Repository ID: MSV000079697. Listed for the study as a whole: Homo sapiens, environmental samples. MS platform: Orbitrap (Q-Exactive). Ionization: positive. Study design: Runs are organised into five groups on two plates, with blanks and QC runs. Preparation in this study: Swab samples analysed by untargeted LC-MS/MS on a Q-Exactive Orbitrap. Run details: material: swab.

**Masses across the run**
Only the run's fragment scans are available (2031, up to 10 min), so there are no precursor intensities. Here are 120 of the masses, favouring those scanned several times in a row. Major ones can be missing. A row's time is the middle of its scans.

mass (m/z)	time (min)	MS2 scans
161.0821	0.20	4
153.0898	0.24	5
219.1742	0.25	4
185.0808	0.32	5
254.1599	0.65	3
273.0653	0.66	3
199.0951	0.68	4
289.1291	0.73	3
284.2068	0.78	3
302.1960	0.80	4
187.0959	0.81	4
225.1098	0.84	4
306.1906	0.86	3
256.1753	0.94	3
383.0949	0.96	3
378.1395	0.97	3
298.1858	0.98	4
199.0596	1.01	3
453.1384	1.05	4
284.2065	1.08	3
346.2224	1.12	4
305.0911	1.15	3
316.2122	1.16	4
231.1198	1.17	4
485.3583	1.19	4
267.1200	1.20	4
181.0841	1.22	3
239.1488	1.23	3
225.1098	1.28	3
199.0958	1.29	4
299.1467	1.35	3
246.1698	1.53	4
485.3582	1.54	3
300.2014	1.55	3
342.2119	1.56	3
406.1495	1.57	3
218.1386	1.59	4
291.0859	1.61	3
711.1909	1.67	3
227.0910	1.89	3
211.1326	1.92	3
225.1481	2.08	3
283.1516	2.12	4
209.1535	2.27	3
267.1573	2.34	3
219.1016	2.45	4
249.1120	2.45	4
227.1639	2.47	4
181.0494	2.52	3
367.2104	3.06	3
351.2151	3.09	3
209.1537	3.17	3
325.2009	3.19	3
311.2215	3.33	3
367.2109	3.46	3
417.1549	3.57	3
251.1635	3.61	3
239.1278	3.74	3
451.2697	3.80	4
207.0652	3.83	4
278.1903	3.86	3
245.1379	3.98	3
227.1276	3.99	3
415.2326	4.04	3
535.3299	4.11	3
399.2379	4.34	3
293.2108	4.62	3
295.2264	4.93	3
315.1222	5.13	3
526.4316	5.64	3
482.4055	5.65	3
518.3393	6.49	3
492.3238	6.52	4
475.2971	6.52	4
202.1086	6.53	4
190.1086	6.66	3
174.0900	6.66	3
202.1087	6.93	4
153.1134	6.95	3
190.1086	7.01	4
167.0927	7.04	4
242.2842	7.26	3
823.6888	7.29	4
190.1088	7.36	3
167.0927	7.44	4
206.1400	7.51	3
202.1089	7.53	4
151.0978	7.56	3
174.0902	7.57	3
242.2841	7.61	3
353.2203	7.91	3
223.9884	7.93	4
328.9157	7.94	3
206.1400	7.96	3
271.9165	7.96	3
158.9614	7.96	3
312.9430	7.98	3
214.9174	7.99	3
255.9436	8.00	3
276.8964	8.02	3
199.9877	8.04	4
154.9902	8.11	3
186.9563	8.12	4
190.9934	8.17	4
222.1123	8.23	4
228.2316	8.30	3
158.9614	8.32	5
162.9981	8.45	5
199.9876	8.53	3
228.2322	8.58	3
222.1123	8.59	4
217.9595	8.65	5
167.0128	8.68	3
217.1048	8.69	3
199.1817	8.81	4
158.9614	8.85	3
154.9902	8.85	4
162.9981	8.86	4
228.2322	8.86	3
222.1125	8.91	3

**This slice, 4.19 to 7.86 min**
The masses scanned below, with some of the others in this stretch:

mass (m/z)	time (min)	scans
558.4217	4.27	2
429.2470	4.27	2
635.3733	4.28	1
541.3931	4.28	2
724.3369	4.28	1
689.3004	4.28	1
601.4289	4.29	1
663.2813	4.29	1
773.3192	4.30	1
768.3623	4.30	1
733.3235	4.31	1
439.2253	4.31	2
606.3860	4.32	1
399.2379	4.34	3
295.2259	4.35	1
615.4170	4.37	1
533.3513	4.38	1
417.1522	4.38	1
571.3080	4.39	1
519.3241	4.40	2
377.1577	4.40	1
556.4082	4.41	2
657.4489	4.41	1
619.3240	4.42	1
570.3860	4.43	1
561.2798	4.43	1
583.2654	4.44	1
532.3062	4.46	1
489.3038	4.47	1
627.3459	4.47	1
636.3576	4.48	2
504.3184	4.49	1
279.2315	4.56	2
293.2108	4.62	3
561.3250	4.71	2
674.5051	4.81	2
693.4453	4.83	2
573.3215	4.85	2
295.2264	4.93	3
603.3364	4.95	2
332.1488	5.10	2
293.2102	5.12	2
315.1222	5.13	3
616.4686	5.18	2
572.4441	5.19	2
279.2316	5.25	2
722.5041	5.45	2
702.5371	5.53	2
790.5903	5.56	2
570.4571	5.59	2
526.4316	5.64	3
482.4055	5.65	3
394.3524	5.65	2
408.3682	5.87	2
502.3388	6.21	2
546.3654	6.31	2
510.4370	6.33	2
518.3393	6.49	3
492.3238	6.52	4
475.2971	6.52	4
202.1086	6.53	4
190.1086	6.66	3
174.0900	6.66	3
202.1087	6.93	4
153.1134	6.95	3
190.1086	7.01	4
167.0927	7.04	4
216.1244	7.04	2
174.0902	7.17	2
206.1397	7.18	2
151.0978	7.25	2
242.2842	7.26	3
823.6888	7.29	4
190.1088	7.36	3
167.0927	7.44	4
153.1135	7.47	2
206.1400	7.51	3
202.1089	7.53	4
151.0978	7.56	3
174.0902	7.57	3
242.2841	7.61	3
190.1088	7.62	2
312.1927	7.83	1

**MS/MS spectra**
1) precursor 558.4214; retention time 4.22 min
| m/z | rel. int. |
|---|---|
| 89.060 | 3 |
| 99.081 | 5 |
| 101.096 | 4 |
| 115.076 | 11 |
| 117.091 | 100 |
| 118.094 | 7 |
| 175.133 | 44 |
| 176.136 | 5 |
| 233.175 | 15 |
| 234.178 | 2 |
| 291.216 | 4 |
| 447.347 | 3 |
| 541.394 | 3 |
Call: [M+NH4]+ of C27H56O10; best candidate, uncertain: PPG (9), CC(O)COC(C)COC(C)COC(C)COC(C)COC(C)COC(C)COC(C)COC(C)CO. Likely class: Organooxygen compounds.
Assigned peaks: 99.081 C6H11O+ | 101.096 C6H13O+ | 115.076 C6H11O2+ | 117.091 C6H13O2+ | 175.133 C9H19O3+ | 233.175 C12H25O4+
Structure candidates for C27H56O10 [M+NH4]+, most likely first: PPG (9), CC(O)COC(C)COC(C)COC(C)COC(C)COC(C)COC(C)COC(C)COC(C)CO 67% | none of these 33%

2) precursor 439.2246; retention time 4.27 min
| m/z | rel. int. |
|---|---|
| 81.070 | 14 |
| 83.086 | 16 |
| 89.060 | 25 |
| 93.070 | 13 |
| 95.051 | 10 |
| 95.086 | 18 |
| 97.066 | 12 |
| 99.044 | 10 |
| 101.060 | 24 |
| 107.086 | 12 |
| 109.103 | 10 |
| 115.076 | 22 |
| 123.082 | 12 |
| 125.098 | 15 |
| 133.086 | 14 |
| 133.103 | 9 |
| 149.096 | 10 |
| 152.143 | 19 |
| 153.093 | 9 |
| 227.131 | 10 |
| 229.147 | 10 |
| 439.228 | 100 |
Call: Low-mass fragments fit 152.143 C10H18N+, 115.076 C6H11O2+, 107.086 C8H11+, 101.060 C5H9O2+, 99.044 C5H7O2+, 95.086 C7H11+, 93.070 C7H9+, 89.060 C4H9O2+, 83.086 C6H11+, 81.070 C6H9+. Often a marker: 89.060 (polyethylene glycol unit); isomers are possible. Formula: undetermined. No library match.

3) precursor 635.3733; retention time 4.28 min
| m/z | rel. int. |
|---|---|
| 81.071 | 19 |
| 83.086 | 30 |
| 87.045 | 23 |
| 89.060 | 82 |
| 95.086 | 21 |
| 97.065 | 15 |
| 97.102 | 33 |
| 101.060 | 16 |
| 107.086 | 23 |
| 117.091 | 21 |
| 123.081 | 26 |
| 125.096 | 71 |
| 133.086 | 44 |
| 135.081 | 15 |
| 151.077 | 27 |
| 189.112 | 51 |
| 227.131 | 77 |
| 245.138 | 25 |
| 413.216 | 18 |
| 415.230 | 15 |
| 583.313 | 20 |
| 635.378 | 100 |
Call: Low-mass fragments fit 135.081 C9H11O+, 117.091 C6H13O2+, 107.086 C8H11+, 101.060 C5H9O2+, 97.102 C7H13+, 97.065 C6H9O+, 95.086 C7H11+, 89.060 C4H9O2+, 87.045 C4H7O2+, 83.086 C6H11+, 81.071 C6H9+. Often a marker: 89.060 (polyethylene glycol unit); isomers are possible. Formula: undetermined. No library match.

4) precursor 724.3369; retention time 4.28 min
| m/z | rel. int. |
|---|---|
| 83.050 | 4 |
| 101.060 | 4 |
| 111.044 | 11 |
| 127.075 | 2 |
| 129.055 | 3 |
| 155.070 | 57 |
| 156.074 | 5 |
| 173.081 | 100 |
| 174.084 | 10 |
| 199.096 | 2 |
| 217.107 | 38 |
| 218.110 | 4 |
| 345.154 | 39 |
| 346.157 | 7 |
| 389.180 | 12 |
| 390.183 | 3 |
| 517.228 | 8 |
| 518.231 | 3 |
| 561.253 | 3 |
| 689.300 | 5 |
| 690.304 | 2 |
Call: C32H54NO17+; most likely C32H50O17 as [M+NH4]+. No structure assigned.
Assigned peaks: 83.050 C5H7O+ | 111.044 C6H7O2+ | 155.070 C8H11O3+ | 173.081 C8H13O4+ | 217.107 C10H17O5+ | 345.154 C16H25O8+ | 389.180 C18H29O9+ | 517.228 C24H37O12+ | 689.300 C32H49O16+

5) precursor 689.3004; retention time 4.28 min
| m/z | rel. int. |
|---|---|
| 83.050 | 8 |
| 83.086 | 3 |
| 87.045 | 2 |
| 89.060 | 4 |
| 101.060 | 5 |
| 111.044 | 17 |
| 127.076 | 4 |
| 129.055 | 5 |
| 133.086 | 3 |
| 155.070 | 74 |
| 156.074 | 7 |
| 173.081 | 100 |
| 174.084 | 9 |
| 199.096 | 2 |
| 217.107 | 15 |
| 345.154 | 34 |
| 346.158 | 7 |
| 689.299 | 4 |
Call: Comes out with scan 4, and the two masses fit one molecule, C32H50O17, as [M+NH4]+ there and [M+H-H2O]+ here. The ion is then C32H49O16+.
Assigned peaks: 83.050 C5H7O+ | 89.060 C4H9O2+ | 101.060 C5H9O2+ | 111.044 C6H7O2+ | 129.055 C6H9O3+ | 155.070 C8H11O3+ | 173.081 C8H13O4+ | 217.107 C10H17O5+ | 345.154 C16H25O8+ | 689.299 C32H49O16+ (precursor)

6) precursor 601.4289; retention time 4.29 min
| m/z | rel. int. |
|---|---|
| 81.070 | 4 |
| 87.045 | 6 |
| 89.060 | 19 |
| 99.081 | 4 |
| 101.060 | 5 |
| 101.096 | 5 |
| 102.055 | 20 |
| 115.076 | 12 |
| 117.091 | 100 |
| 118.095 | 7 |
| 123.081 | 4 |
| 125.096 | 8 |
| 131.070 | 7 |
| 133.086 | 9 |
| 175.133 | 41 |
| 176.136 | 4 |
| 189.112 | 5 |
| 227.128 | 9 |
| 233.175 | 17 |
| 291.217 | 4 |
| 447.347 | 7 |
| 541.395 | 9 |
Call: Low-mass fragments fit 117.091 C6H13O2+, 115.076 C6H11O2+, 102.055 C4H8NO2+, 101.096 C6H13O+, 101.060 C5H9O2+, 89.060 C4H9O2+, 87.045 C4H7O2+. Often a marker: 89.060 (polyethylene glycol unit); isomers are possible. Formula: undetermined. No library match.

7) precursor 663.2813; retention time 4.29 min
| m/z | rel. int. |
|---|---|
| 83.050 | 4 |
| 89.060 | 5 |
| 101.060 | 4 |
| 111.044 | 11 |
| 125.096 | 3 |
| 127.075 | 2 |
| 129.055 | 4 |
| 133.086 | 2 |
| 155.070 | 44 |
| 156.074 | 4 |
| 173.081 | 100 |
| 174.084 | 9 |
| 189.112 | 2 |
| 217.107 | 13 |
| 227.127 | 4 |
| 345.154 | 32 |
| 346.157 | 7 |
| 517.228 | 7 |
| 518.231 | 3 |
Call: Low-mass fragments fit 111.044 C6H7O2+, 89.060 C4H9O2+. Ranked ion formulas (unconfirmed): C25H47N2O18+ 0.48. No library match.

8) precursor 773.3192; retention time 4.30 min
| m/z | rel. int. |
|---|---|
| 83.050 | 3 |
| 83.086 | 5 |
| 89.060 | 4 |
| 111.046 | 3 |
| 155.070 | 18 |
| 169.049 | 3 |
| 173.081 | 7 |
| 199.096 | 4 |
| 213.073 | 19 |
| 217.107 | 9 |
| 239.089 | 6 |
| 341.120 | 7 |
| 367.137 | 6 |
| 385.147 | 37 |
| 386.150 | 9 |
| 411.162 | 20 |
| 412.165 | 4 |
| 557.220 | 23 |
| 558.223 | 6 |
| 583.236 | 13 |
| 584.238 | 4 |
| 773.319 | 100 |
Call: Tentative composition C34H54NaO18+.
Assigned peaks: 83.050 C5H7O+ | 83.086 C6H11+ | 89.060 C4H9O2+ | 155.070 C8H11O3+ | 169.049 C8H9O4+ | 173.081 C8H13O4+ | 199.096 C10H15O4+ | 213.073 C8H14NaO5+ | 217.107 C10H17O5+ | 239.089 C10H16NaO5+ | 341.120 C14H22NaO8+ | 367.137 C16H24NaO8+ | 385.147 C16H26NaO9+ | 411.162 C18H28NaO9+ | 557.220 C24H38NaO13+ | 583.236 C26H40NaO13+ | 773.319 C34H54NaO18+ (precursor)
Structure candidates for C34H54O18 [M+Na]+, most likely first: O=C(CCCCC(=O)OCCOC(=O)CCCCC(=O)OCCOC(=O)CCCCC(=O)OCCOC(=O)CCCCC(=O)OCCO)OCCO (in silico) 10% | none of these 90%

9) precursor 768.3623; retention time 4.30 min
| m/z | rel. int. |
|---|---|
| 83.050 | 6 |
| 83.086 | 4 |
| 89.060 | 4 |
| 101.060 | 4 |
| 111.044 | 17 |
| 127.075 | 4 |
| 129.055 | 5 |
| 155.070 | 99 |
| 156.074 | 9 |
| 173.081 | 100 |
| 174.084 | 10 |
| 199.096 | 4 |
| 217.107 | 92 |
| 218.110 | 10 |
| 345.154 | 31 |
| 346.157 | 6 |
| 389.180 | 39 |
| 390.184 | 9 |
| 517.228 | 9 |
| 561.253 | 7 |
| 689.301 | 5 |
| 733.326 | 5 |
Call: Low-mass fragments fit 111.044 C6H7O2+, 83.050 C5H7O+. Formula: undetermined. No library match.

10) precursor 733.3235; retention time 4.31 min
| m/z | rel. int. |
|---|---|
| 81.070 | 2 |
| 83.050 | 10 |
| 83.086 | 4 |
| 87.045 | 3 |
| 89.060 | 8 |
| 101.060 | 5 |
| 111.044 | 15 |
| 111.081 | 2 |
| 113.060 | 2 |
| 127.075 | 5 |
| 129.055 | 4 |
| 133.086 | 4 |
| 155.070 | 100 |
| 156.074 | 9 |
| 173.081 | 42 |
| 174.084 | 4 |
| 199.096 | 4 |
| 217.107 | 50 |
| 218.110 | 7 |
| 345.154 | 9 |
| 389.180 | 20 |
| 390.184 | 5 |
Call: Low-mass fragments fit 111.044 C6H7O2+, 89.060 C4H9O2+, 83.050 C5H7O+. Ranked ion formulas (unconfirmed): C41H49O12+ 0.29. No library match.

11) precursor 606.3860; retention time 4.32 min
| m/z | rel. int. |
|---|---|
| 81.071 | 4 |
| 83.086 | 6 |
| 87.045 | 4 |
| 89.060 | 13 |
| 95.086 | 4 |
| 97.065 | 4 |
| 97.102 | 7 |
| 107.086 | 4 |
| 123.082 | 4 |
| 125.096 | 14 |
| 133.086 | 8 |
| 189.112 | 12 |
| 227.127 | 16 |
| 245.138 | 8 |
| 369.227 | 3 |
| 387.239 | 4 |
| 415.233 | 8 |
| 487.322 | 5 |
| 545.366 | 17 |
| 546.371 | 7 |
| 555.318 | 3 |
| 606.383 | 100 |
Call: Low-mass fragments fit 107.086 C8H11+, 97.102 C7H13+, 97.065 C6H9O+, 95.086 C7H11+, 89.060 C4H9O2+, 87.045 C4H7O2+, 83.086 C6H11+, 81.071 C6H9+. Often a marker: 89.060 (polyethylene glycol unit); isomers are possible. Formula: undetermined. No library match.

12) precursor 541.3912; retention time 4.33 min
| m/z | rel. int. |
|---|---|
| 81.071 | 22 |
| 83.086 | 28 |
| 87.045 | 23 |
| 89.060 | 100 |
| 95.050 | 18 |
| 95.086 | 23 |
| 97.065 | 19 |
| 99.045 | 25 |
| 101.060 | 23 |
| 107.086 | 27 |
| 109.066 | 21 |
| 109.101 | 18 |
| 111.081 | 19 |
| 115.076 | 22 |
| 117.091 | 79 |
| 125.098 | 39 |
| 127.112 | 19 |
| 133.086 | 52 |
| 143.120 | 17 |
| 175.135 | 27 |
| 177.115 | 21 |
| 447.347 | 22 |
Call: Appears at about the same time as scan 1, and together they fit one molecule, C27H56O10, as [M+NH4]+ there and [M+H]+ here. So this ion is probably C27H57O10+.
Assigned peaks: 81.071 C6H9+ | 83.086 C6H11+ | 87.045 C4H7O2+ | 89.060 C4H9O2+ | 95.050 C6H7O+ | 95.086 C7H11+ | 97.065 C6H9O+ | 99.045 C5H7O2+ | 101.060 C5H9O2+ | 107.086 C8H11+ | 109.101 C8H13+ | 111.081 C7H11O+ | 115.076 C6H11O2+ | 117.091 C6H13O2+ | 127.112 C8H15O+

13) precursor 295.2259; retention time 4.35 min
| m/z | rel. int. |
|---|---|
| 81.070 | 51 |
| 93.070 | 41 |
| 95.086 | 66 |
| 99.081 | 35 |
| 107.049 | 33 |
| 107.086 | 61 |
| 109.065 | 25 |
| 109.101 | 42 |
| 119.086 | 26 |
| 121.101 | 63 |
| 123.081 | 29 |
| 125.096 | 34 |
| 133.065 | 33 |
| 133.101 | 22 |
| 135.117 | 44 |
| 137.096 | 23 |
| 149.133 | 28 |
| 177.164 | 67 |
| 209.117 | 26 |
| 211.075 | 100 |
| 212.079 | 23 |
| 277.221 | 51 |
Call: C18H31O3+; most likely C18H30O3 as [M+H]+. No structure assigned.
Assigned peaks: 81.070 C6H9+ | 93.070 C7H9+ | 95.086 C7H11+ | 99.081 C6H11O+ | 107.049 C7H7O+ | 107.086 C8H11+ | 109.065 C7H9O+ | 109.101 C8H13+ | 119.086 C9H11+ | 121.101 C9H13+ | 133.065 C9H9O+ | 135.117 C10H15+ | 137.096 C9H13O+ | 149.133 C11H17+ | 177.164 C13H21+ | 209.117 C12H17O3+

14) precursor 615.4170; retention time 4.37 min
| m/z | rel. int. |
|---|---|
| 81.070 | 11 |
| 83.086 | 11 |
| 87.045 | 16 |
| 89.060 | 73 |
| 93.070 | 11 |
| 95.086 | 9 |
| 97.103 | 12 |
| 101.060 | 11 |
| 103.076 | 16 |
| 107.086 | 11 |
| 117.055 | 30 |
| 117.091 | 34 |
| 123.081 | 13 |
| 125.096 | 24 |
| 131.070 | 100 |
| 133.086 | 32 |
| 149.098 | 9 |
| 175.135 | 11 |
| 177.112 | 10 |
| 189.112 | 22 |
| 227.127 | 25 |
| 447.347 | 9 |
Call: Low-mass fragments fit 131.070 C6H11O3+, 117.091 C6H13O2+, 117.055 C5H9O3+, 107.086 C8H11+, 103.076 C5H11O2+, 101.060 C5H9O2+, 95.086 C7H11+, 93.070 C7H9+, 89.060 C4H9O2+, 87.045 C4H7O2+, 83.086 C6H11+, 81.070 C6H9+. Often a marker: 89.060 (polyethylene glycol unit); isomers are possible. Formula: undetermined. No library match.

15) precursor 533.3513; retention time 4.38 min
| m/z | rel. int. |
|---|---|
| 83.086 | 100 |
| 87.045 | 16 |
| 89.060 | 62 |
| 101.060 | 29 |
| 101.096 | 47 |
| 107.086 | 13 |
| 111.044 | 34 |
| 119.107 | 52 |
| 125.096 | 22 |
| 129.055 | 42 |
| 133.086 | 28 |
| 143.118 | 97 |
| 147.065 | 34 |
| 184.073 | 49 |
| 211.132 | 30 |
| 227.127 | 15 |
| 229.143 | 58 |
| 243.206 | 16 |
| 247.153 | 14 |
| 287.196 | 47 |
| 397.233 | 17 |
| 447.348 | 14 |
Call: Low-mass fragments fit 119.107 C6H15O2+, 111.044 C6H7O2+, 107.086 C8H11+, 101.096 C6H13O+, 101.060 C5H9O2+, 89.060 C4H9O2+, 87.045 C4H7O2+, 83.086 C6H11+. Often a marker: 89.060 (polyethylene glycol unit); isomers are possible. Formula: undetermined. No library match.

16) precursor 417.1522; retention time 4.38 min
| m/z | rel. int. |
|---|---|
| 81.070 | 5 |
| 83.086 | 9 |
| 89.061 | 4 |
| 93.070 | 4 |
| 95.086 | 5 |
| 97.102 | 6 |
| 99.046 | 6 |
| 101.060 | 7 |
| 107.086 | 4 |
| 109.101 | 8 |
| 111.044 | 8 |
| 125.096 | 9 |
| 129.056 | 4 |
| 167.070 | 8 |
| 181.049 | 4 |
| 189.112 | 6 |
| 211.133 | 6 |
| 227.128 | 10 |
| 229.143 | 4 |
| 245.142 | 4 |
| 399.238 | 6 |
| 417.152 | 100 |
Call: C20H26NaO8+; most likely C20H26O8 as [M+Na]+. No structure assigned. Another ion of the same compound would help confirm this.
Assigned peaks: 81.070 C6H9+ | 83.086 C6H11+ | 93.070 C7H9+ | 95.086 C7H11+ | 97.102 C7H13+ | 101.060 C5H9O2+ | 107.086 C8H11+ | 109.101 C8H13+ | 111.044 C6H7O2+ | 167.070 C9H11O3+ | 181.049 C9H9O4+ | 189.112 C9H17O4+ | 211.133 C12H19O3+ | 227.128 C12H19O4+ | 229.143 C12H21O4+ | 417.152 C20H26NaO8+ (precursor)

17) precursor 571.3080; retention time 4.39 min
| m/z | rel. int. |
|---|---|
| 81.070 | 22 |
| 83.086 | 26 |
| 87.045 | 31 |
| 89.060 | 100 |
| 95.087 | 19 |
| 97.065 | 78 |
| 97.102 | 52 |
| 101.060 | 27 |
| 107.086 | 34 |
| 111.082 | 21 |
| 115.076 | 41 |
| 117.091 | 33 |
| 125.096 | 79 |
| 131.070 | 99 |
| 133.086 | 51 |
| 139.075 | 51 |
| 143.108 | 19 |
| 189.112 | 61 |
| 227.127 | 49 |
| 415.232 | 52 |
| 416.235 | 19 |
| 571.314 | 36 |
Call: C29H47O11+; most likely C29H46O11 as [M+H]+. No structure assigned.
Assigned peaks: 81.070 C6H9+ | 83.086 C6H11+ | 87.045 C4H7O2+ | 89.060 C4H9O2+ | 97.065 C6H9O+ | 97.102 C7H13+ | 101.060 C5H9O2+ | 107.086 C8H11+ | 115.076 C6H11O2+ | 117.091 C6H13O2+ | 131.070 C6H11O3+ | 139.075 C8H11O2+ | 189.112 C9H17O4+ | 227.127 C12H19O4+ | 415.232 C21H35O8+ | 571.314 C29H47O11+ (precursor)

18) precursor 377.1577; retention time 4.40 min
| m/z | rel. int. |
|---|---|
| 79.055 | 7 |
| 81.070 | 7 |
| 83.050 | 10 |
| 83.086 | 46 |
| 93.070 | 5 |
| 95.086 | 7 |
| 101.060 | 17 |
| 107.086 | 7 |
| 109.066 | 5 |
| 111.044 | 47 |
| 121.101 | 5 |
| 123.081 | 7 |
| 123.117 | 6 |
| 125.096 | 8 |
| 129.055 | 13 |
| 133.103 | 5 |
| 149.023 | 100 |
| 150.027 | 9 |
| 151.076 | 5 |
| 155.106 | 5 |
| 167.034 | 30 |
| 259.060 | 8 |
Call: Tentative composition C20H25O7+. Another ion of the same compound would help confirm this.
Assigned peaks: 79.055 C6H7+ | 81.070 C6H9+ | 83.050 C5H7O+ | 83.086 C6H11+ | 93.070 C7H9+ | 95.086 C7H11+ | 101.060 C5H9O2+ | 107.086 C8H11+ | 111.044 C6H7O2+ | 121.101 C9H13+ | 123.117 C9H15+ | 129.055 C6H9O3+ | 149.023 C8H5O3+ | 151.076 C9H11O2+ | 155.106 C9H15O2+ | 167.034 C8H7O4+ | 259.060 C14H11O5+

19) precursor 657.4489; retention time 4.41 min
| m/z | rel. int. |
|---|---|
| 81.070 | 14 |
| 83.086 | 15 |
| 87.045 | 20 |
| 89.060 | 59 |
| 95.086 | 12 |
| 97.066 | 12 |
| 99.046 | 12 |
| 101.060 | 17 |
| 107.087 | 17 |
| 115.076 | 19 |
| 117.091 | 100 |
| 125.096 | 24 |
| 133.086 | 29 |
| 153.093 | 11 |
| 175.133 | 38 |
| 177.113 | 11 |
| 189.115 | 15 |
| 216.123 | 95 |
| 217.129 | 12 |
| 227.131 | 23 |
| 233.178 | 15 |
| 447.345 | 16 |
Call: Low-mass fragments fit 117.091 C6H13O2+, 115.076 C6H11O2+, 101.060 C5H9O2+, 95.086 C7H11+, 89.060 C4H9O2+, 87.045 C4H7O2+, 83.086 C6H11+, 81.070 C6H9+. Often a marker: 89.060 (polyethylene glycol unit); isomers are possible. Formula: undetermined. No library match.

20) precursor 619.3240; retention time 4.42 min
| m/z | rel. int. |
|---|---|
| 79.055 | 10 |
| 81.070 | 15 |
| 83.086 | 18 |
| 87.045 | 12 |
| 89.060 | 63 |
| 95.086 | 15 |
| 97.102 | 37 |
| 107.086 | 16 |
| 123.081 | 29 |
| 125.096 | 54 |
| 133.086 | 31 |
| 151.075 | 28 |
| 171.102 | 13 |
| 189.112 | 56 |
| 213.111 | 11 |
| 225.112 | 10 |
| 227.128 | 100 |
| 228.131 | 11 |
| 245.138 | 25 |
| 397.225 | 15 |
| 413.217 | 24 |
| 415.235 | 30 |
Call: Low-mass fragments fit 107.086 C8H11+, 97.102 C7H13+, 95.086 C7H11+, 89.060 C4H9O2+, 87.045 C4H7O2+, 83.086 C6H11+, 81.070 C6H9+, 79.055 C6H7+. Often a marker: 89.060 (polyethylene glycol unit); isomers are possible. Ranked ion formulas (unconfirmed): C37H47O8+ 0.13. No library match.

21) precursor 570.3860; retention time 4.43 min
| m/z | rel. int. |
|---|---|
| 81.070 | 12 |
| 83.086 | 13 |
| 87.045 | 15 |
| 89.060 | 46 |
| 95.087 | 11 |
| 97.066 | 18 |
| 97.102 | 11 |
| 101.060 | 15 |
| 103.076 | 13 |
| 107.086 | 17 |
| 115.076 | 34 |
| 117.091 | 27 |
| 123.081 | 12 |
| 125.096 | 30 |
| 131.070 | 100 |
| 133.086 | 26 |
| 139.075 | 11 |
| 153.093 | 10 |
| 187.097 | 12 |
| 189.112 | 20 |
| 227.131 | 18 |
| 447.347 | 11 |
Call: Tentative composition C27H56NO11+.
Assigned peaks: 81.070 C6H9+ | 83.086 C6H11+ | 87.045 C4H7O2+ | 89.060 C4H9O2+ | 97.102 C7H13+ | 101.060 C5H9O2+ | 103.076 C5H11O2+ | 107.086 C8H11+ | 115.076 C6H11O2+ | 117.091 C6H13O2+ | 131.070 C6H11O3+ | 139.075 C8H11O2+ | 187.097 C9H15O4+ | 189.112 C9H17O4+ | 227.131 C15H17NO+•

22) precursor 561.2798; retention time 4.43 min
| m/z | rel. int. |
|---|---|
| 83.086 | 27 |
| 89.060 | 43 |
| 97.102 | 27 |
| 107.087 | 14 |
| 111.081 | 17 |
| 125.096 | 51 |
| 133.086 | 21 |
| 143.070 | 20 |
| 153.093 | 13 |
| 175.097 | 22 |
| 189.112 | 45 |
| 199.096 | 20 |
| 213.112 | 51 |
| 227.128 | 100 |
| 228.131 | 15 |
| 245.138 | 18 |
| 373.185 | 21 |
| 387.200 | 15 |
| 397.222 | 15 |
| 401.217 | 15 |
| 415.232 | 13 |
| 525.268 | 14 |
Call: Low-mass fragments fit 111.081 C7H11O+, 97.102 C7H13+, 89.060 C4H9O2+, 83.086 C6H11+. Often a marker: 89.060 (polyethylene glycol unit); isomers are possible. Formula: undetermined. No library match.

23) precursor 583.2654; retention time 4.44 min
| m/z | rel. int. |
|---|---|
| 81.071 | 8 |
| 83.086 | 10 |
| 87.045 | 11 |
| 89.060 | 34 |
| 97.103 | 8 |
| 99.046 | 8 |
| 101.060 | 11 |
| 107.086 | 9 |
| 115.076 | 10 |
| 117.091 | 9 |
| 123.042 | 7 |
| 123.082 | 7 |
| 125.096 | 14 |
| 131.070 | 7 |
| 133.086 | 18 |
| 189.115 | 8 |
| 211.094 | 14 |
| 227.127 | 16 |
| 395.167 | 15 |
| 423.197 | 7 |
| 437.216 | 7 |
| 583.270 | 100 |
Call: Low-mass fragments fit 117.091 C6H13O2+, 115.076 C6H11O2+, 107.086 C8H11+, 101.060 C5H9O2+, 89.060 C4H9O2+, 87.045 C4H7O2+, 83.086 C6H11+, 81.071 C6H9+. Often a marker: 89.060 (polyethylene glycol unit); isomers are possible. Formula: undetermined. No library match.

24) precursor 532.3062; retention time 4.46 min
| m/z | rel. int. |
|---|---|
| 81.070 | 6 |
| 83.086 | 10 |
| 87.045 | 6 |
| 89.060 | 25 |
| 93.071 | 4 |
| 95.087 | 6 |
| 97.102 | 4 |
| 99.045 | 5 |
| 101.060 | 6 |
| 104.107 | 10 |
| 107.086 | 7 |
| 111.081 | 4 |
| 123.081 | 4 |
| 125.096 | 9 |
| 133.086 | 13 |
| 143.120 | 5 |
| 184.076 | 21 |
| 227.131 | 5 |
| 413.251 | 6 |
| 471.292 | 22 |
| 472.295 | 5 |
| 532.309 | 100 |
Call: Low-mass fragments fit 111.081 C7H11O+, 107.086 C8H11+, 104.107 C5H14NO+, 101.060 C5H9O2+, 99.045 C5H7O2+, 97.102 C7H13+, 89.060 C4H9O2+, 87.045 C4H7O2+, 83.086 C6H11+, 81.070 C6H9+. Often a marker: 104.107 (choline), 89.060 (polyethylene glycol unit); isomers are possible. Formula: undetermined. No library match.

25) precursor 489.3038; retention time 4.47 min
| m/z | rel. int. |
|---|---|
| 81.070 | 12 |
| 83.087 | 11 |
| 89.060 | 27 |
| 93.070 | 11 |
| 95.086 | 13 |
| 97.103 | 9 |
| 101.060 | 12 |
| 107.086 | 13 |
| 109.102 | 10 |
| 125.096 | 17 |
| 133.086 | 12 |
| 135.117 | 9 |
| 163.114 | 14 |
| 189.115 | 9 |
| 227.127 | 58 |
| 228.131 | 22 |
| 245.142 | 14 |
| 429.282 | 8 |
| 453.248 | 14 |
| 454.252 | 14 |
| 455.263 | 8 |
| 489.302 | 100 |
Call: Tentative composition C23H46NaO9+. Another ion of the same compound would help confirm this.
Assigned peaks: 81.070 C6H9+ | 89.060 C4H9O2+ | 93.070 C7H9+ | 95.086 C7H11+ | 101.060 C5H9O2+ | 107.086 C8H11+ | 109.102 C8H13+ | 135.117 C10H15+ | 227.127 C12H19O4+ | 429.282 C21H42NaO7+ | 489.302 C23H46NaO9+ (precursor)

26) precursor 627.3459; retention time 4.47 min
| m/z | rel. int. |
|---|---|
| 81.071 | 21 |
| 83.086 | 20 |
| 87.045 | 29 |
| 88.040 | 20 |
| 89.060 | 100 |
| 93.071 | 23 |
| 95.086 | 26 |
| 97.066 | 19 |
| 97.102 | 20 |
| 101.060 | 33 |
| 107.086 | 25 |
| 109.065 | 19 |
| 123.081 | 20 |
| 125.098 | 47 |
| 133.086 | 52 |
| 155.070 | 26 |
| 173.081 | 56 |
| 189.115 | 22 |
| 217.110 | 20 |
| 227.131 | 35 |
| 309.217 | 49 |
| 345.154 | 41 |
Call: Low-mass fragments fit 109.065 C7H9O+, 107.086 C8H11+, 101.060 C5H9O2+, 97.102 C7H13+, 95.086 C7H11+, 89.060 C4H9O2+, 88.040 C3H6NO2+, 87.045 C4H7O2+, 83.086 C6H11+, 81.071 C6H9+. Often a marker: 89.060 (polyethylene glycol unit); isomers are possible. Formula: undetermined. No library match.

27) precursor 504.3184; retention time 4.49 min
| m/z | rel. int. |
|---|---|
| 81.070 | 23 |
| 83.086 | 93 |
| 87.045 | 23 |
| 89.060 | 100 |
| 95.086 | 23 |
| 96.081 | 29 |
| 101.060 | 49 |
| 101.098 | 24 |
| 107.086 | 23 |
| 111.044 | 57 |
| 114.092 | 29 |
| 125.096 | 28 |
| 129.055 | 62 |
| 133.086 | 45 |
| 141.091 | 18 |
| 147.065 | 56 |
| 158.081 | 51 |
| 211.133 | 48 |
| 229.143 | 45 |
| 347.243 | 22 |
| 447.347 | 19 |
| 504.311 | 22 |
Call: Low-mass fragments fit 114.092 C6H12NO+, 111.044 C6H7O2+, 107.086 C8H11+, 101.060 C5H9O2+, 96.081 C6H10N+, 95.086 C7H11+, 89.060 C4H9O2+, 87.045 C4H7O2+, 83.086 C6H11+, 81.070 C6H9+. Often a marker: 89.060 (polyethylene glycol unit); isomers are possible. Ranked ion formulas (unconfirmed): C25H46NO9+ 0.18. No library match.

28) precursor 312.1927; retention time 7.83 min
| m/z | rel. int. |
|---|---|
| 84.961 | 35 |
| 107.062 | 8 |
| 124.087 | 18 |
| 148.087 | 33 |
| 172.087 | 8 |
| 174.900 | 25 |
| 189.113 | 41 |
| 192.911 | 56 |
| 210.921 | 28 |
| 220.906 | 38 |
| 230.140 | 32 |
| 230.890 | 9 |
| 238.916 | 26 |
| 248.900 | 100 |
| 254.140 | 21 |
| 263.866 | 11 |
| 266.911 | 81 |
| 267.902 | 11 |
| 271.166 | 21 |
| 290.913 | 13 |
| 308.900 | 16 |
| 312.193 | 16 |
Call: Tentative composition C16H22N7+. Another ion of the same compound would help confirm this. Much of the strong signal is not assigned to this ion.

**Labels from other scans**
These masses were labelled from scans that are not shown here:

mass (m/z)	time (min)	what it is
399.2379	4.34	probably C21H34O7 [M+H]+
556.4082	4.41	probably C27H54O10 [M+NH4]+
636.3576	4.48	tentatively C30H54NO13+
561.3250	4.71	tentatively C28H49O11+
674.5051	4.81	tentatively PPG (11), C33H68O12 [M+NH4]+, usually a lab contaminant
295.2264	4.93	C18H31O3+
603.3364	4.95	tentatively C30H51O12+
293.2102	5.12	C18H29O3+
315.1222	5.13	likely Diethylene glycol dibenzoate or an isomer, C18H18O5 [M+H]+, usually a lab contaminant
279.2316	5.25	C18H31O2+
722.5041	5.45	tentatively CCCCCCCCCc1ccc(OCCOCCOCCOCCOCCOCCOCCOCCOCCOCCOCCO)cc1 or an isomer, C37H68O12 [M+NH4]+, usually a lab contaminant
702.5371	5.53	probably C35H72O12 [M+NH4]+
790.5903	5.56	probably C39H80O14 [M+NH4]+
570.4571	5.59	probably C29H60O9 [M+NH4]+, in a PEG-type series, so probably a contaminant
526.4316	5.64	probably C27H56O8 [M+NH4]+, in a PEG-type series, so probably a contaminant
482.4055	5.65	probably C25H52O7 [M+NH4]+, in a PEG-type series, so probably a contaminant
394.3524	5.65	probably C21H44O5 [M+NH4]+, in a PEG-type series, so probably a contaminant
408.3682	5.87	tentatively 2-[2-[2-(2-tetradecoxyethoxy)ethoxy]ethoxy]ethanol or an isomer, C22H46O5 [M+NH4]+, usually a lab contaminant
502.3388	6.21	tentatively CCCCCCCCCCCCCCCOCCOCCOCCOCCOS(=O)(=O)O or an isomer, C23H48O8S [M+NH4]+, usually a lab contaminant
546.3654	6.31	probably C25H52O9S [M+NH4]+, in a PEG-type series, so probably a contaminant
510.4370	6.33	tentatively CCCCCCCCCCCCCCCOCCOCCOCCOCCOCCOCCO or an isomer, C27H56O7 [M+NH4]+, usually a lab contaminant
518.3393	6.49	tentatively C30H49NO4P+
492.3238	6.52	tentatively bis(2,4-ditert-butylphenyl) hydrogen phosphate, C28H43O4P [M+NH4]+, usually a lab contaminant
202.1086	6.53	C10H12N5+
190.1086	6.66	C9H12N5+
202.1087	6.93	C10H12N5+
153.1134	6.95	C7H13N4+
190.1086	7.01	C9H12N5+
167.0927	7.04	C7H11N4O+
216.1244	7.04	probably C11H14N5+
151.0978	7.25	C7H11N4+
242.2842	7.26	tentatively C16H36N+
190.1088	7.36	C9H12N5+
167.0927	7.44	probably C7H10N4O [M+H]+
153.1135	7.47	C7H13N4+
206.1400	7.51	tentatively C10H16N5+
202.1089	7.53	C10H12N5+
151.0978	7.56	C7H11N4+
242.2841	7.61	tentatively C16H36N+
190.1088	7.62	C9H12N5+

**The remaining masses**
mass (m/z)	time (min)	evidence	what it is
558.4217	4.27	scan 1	tentatively PPG (9), C27H56O10 [M+NH4]+, usually a lab contaminant
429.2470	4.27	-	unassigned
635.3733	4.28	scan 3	unassigned
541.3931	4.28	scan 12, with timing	probably [M+H]+ of the molecule that gives 558.4217 (tentatively PPG (9)), usually a lab contaminant
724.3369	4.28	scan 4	probably C32H50O17 [M+NH4]+
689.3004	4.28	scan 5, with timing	probably [M+H-H2O]+ of the molecule that gives 724.3369 (C32H50O17)
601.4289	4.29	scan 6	unassigned
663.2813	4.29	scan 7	unassigned
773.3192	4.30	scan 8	tentatively C34H54NaO18+
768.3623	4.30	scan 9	unassigned
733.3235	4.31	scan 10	unassigned
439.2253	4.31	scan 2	unassigned
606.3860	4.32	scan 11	unassigned
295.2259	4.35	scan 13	probably C18H30O3 [M+H]+
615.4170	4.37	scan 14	unassigned
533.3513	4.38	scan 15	unassigned
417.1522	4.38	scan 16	probably C20H26O8 [M+Na]+
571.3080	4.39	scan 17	probably C29H46O11 [M+H]+
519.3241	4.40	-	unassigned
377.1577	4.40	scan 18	tentatively C20H25O7+
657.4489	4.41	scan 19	unassigned
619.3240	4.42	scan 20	unassigned
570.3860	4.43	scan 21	tentatively C27H56NO11+
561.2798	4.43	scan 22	unassigned
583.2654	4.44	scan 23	unassigned
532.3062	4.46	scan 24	unassigned
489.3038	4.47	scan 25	tentatively C23H46NaO9+
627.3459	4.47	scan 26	unassigned
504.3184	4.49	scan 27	unassigned
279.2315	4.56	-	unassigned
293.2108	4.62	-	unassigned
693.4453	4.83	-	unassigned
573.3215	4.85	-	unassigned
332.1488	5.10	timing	probably [M+NH4]+ of the molecule that gives 315.1222 (likely Diethylene glycol dibenzoate or an isomer), usually a lab contaminant
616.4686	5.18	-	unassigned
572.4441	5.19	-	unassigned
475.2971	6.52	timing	probably [M+H]+ of the molecule that gives 492.3238 (C28H43O4P), usually a lab contaminant
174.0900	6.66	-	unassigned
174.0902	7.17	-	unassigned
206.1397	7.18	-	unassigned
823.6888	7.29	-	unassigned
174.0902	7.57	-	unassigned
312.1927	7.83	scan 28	tentatively C16H22N7+ (the spectrum may be mixed)

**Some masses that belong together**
- At 4.27 min, 2 masses probably come from one molecule, tentatively PPG (9) (C27H56O10), usually a lab contaminant: 558.4217 [M+NH4]+ and 541.3931 [M+H]+.
- At 4.28 min, 2 masses probably come from one molecule, C32H50O17: 724.3369 [M+NH4]+ and 689.3004 [M+H-H2O]+.
- At 5.13 min, 2 masses probably come from one molecule, likely Diethylene glycol dibenzoate or an isomer (C18H18O5), usually a lab contaminant: 315.1222 [M+H]+ and 332.1488 [M+NH4]+.
- At 6.52 min, 2 masses probably come from one molecule, tentatively bis(2,4-ditert-butylphenyl) hydrogen phosphate (C28H43O4P), usually a lab contaminant: 492.3238 [M+NH4]+ and 475.2971 [M+H]+.